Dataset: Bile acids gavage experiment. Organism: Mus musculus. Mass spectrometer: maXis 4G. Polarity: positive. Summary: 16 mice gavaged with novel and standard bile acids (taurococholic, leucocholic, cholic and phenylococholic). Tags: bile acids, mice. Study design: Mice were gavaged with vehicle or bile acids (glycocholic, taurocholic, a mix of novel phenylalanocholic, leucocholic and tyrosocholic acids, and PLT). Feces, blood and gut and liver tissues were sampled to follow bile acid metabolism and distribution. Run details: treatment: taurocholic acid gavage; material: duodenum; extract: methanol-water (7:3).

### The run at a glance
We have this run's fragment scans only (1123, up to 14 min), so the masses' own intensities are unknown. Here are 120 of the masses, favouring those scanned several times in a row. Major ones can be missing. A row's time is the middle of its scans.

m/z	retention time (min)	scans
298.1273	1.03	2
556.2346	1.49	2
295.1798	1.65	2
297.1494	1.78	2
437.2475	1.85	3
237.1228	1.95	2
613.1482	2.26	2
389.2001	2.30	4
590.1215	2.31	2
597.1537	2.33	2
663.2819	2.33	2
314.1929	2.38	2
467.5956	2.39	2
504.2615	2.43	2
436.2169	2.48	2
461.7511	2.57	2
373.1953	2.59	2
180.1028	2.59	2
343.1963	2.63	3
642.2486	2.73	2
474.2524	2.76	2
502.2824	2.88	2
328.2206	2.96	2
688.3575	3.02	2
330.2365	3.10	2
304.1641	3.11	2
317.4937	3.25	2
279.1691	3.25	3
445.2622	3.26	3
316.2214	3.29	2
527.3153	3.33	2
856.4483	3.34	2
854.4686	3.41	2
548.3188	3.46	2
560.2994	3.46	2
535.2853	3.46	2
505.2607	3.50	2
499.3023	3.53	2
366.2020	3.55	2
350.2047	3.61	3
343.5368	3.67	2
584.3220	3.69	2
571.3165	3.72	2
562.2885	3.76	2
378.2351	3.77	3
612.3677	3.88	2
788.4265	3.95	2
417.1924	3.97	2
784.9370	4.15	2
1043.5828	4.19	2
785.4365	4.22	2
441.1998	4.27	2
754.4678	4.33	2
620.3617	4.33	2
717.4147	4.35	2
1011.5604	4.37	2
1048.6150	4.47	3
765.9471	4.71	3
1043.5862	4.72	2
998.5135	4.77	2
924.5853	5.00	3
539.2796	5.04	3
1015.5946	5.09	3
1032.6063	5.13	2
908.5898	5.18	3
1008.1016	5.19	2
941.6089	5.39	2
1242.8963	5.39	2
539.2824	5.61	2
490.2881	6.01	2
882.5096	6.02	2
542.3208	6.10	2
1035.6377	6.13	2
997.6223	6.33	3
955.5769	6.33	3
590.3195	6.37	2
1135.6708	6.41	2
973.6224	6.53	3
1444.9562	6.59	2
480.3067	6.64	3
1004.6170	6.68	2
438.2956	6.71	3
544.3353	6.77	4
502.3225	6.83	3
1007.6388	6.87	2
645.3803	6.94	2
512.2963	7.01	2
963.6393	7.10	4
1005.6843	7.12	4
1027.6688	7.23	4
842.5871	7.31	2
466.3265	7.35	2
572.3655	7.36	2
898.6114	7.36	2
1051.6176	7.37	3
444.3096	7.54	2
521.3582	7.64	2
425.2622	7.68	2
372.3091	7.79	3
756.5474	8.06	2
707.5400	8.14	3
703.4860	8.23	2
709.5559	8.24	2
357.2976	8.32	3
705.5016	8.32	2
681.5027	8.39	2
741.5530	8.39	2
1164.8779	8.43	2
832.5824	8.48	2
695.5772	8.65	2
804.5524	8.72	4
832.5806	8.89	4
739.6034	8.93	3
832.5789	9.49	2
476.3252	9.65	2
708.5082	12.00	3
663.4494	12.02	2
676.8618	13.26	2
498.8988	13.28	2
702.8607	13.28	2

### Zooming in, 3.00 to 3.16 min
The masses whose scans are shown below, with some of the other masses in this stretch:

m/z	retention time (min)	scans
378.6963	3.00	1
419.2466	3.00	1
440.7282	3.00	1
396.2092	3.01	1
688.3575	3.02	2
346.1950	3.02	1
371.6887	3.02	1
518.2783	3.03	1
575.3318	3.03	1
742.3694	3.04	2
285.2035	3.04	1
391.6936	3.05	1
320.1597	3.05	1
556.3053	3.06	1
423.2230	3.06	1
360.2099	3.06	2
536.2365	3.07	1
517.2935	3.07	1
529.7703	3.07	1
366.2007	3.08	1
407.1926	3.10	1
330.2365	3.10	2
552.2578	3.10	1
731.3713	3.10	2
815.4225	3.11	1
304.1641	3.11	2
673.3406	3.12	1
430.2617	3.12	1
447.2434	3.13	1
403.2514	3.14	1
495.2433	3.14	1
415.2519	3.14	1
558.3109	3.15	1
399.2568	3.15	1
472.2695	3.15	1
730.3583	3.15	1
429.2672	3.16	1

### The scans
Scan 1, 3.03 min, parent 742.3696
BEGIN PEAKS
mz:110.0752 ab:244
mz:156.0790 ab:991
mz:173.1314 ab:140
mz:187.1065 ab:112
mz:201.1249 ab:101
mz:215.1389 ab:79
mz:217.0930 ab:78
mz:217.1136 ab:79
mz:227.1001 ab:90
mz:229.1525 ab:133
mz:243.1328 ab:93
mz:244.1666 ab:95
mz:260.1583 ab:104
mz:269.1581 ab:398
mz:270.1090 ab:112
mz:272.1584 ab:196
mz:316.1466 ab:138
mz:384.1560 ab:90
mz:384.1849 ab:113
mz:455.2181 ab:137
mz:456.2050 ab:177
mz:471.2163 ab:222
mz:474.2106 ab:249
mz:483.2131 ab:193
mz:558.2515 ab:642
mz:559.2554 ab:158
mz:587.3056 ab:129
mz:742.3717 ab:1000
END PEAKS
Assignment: Level 4: C40H48FN7O6 | [M+H]+.
Annotated peaks: 156.0790: C3H11FN3O3+ | 215.1389: C10H19N2O3+ | 217.1136: C13H14FN2+ | 227.1001: C5H15N4O6+ | 269.1581: C7H21N6O5+ | 272.1584: C7H22N5O6+ | 742.3717: C40H49FN7O6+ precursor

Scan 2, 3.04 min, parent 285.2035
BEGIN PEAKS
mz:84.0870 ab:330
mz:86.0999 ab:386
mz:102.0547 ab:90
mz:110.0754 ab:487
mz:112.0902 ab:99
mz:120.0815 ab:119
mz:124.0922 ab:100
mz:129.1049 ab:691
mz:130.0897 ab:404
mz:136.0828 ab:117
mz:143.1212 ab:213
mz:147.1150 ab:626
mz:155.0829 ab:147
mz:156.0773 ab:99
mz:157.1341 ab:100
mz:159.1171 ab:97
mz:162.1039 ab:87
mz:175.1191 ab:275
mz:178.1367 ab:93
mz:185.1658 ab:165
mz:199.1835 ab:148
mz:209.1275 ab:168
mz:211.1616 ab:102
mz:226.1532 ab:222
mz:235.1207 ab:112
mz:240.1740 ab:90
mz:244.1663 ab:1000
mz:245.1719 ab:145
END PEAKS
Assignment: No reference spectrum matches. No confident formula.

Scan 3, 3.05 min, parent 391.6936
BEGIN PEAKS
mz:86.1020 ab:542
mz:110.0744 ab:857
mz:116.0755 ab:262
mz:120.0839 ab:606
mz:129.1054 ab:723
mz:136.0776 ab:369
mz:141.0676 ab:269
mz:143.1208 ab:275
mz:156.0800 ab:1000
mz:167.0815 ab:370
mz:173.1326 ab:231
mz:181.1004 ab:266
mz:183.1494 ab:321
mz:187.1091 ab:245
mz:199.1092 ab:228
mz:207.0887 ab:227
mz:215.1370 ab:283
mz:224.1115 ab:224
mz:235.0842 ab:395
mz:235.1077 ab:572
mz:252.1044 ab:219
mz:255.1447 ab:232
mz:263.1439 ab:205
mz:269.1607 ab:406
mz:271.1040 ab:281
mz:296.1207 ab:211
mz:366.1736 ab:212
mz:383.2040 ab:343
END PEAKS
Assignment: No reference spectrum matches. No confident formula. Small ions: 173.1326 C13H17+.

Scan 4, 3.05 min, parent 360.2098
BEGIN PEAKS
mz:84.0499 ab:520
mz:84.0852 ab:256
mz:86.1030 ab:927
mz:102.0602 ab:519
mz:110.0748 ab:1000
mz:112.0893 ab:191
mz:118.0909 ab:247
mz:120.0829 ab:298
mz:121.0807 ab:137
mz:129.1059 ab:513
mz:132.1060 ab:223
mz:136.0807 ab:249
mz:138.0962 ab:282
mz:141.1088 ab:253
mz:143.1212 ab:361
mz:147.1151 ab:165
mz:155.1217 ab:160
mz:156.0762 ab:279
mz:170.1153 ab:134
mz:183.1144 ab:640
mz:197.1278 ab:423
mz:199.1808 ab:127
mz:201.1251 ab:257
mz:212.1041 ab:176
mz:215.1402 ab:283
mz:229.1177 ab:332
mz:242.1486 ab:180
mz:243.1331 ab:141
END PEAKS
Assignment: Tentative composition C16H30N3O6+. A better scan would help confirm this. Much of the strong signal is not assigned to this ion.

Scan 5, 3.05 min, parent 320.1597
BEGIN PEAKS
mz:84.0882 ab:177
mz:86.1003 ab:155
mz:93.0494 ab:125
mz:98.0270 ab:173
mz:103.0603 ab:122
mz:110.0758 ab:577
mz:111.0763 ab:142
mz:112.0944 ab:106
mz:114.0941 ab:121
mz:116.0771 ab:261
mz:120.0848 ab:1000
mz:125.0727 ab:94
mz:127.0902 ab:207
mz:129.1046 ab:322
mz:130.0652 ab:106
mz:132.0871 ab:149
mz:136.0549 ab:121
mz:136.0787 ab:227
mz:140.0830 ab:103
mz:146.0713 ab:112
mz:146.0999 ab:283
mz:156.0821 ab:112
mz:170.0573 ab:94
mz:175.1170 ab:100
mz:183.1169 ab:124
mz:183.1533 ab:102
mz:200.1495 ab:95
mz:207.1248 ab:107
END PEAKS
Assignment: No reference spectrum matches. No confident formula. Small ions: 156.0821 C11H10N+, 130.0652 C9H8N+.

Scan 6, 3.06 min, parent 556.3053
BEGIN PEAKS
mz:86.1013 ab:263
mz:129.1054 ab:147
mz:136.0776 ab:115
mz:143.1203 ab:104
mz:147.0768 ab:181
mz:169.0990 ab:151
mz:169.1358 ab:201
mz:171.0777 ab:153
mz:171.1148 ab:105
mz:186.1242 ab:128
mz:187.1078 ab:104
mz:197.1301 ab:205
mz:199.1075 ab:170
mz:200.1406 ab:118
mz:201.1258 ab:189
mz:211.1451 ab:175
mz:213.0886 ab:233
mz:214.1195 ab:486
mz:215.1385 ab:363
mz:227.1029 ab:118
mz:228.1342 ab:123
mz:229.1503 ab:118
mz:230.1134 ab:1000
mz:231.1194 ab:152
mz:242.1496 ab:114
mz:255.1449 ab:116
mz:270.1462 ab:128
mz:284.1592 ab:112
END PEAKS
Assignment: C24H42N7O8+; most likely C24H41N7O8 as [M+H]+. No structure assigned. Estimated probability 0.81.
Annotated peaks: 147.0768: C5H11N2O3+ | 171.0777: C7H11N2O3+ | 186.1242: C8H16N3O2+ | 187.1078: C8H15N2O3+ | 197.1301: C10H17N2O2+ | 199.1075: C9H15N2O3+ | 200.1406: C9H18N3O2+ | 201.1258: C12H15N3+• | 211.1451: C11H19N2O2+ | 214.1195: C9H16N3O3+ | 215.1385: C10H19N2O3+ | 228.1342: C10H18N3O3+ | 230.1134: C9H16N3O4+ | 242.1496: C11H20N3O3+

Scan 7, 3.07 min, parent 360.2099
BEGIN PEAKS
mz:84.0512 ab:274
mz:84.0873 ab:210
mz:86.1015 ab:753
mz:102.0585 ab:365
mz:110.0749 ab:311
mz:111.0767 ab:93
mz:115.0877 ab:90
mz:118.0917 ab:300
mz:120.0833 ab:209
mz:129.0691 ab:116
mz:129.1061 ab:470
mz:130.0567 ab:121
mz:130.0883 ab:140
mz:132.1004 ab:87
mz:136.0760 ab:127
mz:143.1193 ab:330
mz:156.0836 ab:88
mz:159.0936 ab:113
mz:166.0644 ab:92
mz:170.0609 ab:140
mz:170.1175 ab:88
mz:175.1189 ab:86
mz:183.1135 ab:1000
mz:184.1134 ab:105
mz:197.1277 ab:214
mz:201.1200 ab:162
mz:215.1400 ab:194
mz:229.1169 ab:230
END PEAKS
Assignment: Tentative composition C16H30N3O6+. A better scan would help confirm this. Much of the strong signal is not assigned to this ion.

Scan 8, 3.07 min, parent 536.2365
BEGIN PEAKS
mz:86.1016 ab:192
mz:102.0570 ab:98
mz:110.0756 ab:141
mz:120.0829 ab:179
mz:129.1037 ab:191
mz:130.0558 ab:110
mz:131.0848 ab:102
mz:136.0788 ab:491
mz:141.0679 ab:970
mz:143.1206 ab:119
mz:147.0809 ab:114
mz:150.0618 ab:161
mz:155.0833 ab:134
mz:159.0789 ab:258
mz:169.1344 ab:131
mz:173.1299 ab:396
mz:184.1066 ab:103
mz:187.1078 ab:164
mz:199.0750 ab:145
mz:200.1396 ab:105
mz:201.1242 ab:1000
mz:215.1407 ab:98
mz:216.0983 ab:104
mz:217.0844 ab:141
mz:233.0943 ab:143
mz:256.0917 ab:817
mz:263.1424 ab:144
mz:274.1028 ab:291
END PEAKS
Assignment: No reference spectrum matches. No confident formula. Small ions: 169.1344 C9H17N2O+.

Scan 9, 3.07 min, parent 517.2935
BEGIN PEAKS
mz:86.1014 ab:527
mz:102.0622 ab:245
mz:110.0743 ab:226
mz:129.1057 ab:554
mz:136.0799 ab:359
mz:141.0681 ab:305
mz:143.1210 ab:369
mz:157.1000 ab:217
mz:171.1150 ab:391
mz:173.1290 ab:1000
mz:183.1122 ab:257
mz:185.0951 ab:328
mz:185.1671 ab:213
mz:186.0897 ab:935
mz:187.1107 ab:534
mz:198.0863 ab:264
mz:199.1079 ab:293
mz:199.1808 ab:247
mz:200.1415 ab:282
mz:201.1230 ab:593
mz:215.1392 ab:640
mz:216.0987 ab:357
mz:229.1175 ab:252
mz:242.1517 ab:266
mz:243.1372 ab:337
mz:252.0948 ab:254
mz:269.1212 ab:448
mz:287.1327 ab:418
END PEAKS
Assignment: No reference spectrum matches. No confident formula.

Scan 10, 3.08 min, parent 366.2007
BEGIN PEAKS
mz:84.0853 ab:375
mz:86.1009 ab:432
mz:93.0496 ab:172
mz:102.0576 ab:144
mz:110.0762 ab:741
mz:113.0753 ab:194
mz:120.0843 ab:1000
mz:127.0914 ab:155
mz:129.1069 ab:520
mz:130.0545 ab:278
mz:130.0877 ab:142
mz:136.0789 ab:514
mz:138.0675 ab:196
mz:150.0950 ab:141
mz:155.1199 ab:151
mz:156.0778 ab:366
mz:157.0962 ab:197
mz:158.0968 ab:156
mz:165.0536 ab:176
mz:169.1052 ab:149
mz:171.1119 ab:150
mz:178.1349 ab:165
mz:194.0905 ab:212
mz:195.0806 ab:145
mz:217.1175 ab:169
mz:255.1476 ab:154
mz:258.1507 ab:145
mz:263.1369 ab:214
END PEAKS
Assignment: Tentative composition C18H28N3O5+. A better scan would help confirm this. Much of the strong signal is not assigned to this ion.

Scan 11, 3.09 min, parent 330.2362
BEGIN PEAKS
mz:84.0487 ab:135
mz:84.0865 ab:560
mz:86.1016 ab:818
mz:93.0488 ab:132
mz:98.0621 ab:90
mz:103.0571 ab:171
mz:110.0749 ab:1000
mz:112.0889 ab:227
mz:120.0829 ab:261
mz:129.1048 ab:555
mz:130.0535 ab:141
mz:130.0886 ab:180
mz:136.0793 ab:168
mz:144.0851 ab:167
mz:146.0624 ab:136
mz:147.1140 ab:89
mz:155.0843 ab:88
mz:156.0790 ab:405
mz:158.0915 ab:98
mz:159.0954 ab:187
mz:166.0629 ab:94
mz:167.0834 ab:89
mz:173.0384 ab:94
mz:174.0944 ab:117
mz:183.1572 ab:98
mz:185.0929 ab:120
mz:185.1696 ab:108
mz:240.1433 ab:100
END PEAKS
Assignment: Tentative composition C16H32N3O4+. This spectrum alone may not be enough to confirm it. Much of the strong signal is not assigned to this ion.

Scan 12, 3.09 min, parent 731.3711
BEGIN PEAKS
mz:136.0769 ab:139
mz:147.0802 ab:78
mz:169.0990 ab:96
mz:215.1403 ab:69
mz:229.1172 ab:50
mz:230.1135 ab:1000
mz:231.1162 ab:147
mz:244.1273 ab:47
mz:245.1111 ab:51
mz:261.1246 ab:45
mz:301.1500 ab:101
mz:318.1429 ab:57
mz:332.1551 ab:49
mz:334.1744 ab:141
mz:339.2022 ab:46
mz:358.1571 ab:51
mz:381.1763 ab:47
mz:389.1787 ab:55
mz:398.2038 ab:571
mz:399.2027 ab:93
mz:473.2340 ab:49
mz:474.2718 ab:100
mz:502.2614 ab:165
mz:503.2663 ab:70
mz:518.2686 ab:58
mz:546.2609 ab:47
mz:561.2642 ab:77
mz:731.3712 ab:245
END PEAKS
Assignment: Tentative composition C34H51N8O10+. Estimated probability 0.65.
Annotated peaks: 136.0769: C8H10NO+ | 147.0802: C10H11O+ | 215.1403: C10H19N2O3+ | 261.1246: C14H17N2O3+ | 546.2609: C31H36N3O6+ | 731.3712: C34H51N8O10+ precursor

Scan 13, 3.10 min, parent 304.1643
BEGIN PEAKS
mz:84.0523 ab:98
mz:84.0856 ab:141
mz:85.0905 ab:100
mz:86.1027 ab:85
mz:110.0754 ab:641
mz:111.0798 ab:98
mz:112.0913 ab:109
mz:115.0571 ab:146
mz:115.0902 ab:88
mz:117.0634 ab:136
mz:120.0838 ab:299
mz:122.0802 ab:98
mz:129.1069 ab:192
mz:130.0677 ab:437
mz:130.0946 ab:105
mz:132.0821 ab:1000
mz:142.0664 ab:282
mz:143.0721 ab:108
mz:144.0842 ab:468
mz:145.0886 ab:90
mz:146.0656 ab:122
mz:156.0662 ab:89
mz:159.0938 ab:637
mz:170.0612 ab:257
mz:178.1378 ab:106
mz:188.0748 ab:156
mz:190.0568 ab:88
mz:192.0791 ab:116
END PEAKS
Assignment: [M+H]+ of C16H21N3O3; a weak lead is Val-trp, CC(C)C(N)C(=O)NC(Cc1c[nH]c2ccccc12)C(=O)O or something close to it. Much of the strong signal is not assigned to this ion.

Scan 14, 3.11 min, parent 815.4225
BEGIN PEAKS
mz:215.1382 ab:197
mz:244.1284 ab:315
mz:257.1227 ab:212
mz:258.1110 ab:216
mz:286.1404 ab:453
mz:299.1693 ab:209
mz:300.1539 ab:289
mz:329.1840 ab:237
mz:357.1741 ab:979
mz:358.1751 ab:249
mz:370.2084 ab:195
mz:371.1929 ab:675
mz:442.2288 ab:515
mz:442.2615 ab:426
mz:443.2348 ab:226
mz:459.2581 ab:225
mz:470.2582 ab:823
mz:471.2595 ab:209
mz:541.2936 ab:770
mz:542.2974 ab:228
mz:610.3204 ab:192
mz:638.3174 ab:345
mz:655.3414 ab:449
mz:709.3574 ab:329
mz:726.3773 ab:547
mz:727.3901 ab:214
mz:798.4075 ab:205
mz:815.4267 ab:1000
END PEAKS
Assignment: Tentative composition C34H59N10O13+. Estimated probability 0.69.
Annotated peaks: 709.3574: C31H49N8O11+ | 726.3773: C31H52N9O11+ (loss of C3H7NO2) | 815.4267: C34H59N10O13+ precursor

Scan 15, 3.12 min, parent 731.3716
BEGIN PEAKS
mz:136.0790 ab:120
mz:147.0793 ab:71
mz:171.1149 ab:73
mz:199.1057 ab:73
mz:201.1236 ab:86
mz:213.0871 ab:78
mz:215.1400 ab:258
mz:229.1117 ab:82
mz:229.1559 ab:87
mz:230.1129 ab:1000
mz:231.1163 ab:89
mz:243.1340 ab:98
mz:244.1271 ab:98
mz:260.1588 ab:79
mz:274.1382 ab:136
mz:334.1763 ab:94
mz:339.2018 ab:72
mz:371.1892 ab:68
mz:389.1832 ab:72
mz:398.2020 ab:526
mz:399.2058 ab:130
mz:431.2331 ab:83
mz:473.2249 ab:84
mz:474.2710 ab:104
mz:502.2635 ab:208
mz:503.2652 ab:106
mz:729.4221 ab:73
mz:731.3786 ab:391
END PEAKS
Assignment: Tentative composition C34H51N8O10+. Estimated probability 0.65.
Annotated peaks: 201.1236: C9H17N2O3+ | 215.1400: C10H19N2O3+ | 229.1559: C11H21N2O3+ | 230.1129: C9H16N3O4+ | 244.1271: C5H18N5O6+ | 731.3786: C34H51N8O10+ precursor

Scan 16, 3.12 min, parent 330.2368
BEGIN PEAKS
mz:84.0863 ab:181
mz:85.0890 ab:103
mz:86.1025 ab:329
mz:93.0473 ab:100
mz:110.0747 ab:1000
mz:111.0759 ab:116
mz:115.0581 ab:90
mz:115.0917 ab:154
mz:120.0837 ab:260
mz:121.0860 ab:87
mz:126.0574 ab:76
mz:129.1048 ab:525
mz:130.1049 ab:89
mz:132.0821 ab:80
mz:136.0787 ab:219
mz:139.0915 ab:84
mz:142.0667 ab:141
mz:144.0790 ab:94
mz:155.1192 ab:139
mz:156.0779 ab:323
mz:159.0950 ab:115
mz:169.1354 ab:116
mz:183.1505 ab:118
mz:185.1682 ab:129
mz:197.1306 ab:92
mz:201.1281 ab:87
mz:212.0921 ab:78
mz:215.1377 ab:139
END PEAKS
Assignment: Tentative composition C16H32N3O4+. This spectrum alone may not be enough to confirm it. Much of the strong signal is not assigned to this ion.

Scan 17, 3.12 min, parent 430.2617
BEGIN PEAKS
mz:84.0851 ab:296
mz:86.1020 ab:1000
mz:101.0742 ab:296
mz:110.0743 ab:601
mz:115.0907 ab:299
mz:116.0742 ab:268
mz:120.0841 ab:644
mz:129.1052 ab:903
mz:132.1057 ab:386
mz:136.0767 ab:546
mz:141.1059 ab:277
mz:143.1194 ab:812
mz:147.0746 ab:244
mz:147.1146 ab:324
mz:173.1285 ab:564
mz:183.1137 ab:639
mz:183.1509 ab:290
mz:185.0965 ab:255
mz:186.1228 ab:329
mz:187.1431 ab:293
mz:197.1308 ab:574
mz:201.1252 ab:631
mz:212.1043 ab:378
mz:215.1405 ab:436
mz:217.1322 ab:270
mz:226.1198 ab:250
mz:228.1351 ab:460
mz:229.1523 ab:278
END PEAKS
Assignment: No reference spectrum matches. No confident formula. Small ions: 136.0767 C8H10NO+.

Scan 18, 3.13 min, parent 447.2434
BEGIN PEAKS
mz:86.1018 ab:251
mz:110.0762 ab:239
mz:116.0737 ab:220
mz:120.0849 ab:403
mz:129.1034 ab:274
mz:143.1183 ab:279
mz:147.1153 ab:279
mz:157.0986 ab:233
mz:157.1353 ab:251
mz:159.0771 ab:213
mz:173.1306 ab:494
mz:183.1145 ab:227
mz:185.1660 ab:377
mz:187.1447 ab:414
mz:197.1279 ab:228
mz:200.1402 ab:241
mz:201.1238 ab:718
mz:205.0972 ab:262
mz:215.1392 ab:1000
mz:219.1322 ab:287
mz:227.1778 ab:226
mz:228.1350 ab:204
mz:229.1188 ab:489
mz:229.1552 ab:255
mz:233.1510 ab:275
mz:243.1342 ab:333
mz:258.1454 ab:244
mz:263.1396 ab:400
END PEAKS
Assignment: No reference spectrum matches. No confident formula. Small ions: 129.1034 C6H13N2O+.

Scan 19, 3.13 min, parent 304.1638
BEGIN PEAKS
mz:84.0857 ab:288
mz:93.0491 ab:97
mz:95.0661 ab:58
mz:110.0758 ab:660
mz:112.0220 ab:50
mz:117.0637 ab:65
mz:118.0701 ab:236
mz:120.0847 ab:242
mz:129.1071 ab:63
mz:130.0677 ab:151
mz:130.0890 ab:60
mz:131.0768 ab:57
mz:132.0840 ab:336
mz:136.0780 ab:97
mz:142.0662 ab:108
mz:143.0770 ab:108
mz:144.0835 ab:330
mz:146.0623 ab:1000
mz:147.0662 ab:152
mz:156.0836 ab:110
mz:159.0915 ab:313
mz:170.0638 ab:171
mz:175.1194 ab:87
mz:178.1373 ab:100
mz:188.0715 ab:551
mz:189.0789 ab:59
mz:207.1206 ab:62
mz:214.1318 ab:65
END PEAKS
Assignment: Tentative composition C16H22N3O3+. Much of the strong signal is not assigned to this ion.

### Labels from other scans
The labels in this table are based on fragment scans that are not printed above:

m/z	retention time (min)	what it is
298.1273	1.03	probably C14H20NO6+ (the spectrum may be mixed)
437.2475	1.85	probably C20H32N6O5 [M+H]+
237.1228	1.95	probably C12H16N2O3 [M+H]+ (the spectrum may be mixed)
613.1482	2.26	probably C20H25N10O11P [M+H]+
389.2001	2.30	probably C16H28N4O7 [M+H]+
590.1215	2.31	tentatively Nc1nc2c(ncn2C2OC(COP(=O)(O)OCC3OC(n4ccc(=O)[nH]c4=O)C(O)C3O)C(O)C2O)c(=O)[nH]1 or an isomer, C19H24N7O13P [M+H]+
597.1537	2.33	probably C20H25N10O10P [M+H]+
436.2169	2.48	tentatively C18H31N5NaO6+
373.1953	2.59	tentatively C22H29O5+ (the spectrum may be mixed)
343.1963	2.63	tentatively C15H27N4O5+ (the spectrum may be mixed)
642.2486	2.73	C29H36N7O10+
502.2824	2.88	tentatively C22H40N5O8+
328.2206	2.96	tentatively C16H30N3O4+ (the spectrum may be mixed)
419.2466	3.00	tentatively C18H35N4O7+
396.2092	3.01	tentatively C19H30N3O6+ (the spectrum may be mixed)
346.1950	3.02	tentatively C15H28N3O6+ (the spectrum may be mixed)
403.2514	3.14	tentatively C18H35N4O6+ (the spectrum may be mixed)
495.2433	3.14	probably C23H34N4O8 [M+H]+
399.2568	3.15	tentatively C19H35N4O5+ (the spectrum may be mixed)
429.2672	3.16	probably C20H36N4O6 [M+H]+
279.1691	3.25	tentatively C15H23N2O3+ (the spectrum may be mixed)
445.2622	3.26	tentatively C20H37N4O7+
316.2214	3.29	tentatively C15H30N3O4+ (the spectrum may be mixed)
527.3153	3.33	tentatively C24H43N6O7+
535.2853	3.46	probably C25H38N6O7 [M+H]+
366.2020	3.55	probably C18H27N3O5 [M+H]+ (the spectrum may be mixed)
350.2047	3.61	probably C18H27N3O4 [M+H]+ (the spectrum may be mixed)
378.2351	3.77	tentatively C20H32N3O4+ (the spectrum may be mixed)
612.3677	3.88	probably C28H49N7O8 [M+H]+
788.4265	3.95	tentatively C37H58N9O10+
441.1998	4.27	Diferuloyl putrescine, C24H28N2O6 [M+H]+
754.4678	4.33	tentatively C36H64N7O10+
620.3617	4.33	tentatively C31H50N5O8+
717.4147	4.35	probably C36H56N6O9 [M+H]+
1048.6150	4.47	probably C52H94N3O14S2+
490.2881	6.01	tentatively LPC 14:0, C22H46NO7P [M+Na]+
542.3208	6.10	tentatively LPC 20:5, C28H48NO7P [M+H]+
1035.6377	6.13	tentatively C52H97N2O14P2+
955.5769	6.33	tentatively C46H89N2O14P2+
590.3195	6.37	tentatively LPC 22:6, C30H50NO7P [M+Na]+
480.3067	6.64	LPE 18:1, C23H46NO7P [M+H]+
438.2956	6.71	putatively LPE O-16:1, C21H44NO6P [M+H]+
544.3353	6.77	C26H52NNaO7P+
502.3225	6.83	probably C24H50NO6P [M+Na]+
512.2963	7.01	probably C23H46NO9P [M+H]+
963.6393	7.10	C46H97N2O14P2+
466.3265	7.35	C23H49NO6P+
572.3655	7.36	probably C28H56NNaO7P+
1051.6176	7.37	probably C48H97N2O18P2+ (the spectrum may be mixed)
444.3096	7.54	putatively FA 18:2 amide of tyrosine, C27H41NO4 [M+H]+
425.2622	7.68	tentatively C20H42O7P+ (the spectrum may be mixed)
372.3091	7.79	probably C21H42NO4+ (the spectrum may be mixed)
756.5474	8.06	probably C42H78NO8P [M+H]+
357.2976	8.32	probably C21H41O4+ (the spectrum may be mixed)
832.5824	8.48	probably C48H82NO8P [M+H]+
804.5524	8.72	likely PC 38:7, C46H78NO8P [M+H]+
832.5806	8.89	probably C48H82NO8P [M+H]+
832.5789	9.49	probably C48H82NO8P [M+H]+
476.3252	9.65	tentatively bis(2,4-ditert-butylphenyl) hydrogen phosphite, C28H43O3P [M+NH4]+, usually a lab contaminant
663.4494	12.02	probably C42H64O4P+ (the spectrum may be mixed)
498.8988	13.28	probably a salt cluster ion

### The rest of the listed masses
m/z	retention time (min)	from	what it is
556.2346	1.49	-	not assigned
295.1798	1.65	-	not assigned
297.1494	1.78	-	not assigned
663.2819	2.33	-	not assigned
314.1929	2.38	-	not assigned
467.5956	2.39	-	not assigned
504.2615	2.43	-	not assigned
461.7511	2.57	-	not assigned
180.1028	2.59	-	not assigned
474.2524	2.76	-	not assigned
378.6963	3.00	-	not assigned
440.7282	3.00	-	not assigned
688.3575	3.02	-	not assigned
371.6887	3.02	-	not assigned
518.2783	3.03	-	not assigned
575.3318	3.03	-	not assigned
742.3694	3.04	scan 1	probably C40H48FN7O6 [M+H]+
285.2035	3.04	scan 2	not assigned
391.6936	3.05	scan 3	not assigned
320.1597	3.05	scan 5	not assigned
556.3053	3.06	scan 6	probably C24H41N7O8 [M+H]+
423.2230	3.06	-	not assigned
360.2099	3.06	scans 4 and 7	tentatively C16H30N3O6+ (the spectrum may be mixed)
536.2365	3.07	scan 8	not assigned
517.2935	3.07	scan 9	not assigned
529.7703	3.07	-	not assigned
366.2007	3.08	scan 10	tentatively C18H28N3O5+ (the spectrum may be mixed)
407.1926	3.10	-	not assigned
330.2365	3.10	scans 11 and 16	tentatively C16H32N3O4+ (the spectrum may be mixed)
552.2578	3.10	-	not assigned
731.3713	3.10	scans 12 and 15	tentatively C34H51N8O10+
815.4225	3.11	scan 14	tentatively C34H59N10O13+
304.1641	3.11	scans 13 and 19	tentatively Val-trp or an isomer, C16H21N3O3 [M+H]+ (the spectrum may be mixed)
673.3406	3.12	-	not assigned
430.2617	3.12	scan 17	not assigned
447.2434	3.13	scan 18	not assigned
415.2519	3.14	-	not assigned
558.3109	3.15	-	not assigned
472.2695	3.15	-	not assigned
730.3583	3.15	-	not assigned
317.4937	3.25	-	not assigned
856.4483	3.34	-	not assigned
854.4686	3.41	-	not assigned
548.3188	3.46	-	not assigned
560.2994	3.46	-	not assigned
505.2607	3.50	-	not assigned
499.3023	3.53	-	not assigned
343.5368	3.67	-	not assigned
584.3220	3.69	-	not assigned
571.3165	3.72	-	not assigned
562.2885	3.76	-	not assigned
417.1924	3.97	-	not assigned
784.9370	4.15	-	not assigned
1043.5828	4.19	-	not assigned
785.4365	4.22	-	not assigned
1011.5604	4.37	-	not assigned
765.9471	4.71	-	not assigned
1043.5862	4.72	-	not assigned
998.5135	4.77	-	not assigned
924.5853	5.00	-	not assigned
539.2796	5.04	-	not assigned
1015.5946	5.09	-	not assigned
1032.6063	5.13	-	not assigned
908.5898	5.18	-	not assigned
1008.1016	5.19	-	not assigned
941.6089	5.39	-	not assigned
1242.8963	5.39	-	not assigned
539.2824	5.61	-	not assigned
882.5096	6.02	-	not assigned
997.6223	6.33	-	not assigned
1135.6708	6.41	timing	probably [2M+H]+ of the molecule that gives 590.3195 (tentatively LPC 22:6)
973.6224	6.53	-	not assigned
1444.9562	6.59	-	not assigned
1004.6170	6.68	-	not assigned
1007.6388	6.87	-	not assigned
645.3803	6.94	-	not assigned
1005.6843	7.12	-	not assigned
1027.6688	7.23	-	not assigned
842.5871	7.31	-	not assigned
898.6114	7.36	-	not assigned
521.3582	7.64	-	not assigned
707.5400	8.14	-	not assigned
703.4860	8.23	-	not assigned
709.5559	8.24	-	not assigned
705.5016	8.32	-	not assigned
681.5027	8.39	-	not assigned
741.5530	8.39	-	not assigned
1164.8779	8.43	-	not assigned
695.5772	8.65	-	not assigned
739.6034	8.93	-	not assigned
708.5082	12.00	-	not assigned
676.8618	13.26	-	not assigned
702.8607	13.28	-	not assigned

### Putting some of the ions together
- At 6.37 min, 2 masses probably come from one molecule, tentatively LPC 22:6 (C30H50NO7P): 590.3195 [M+Na]+ and 1135.6708 [2M+H]+.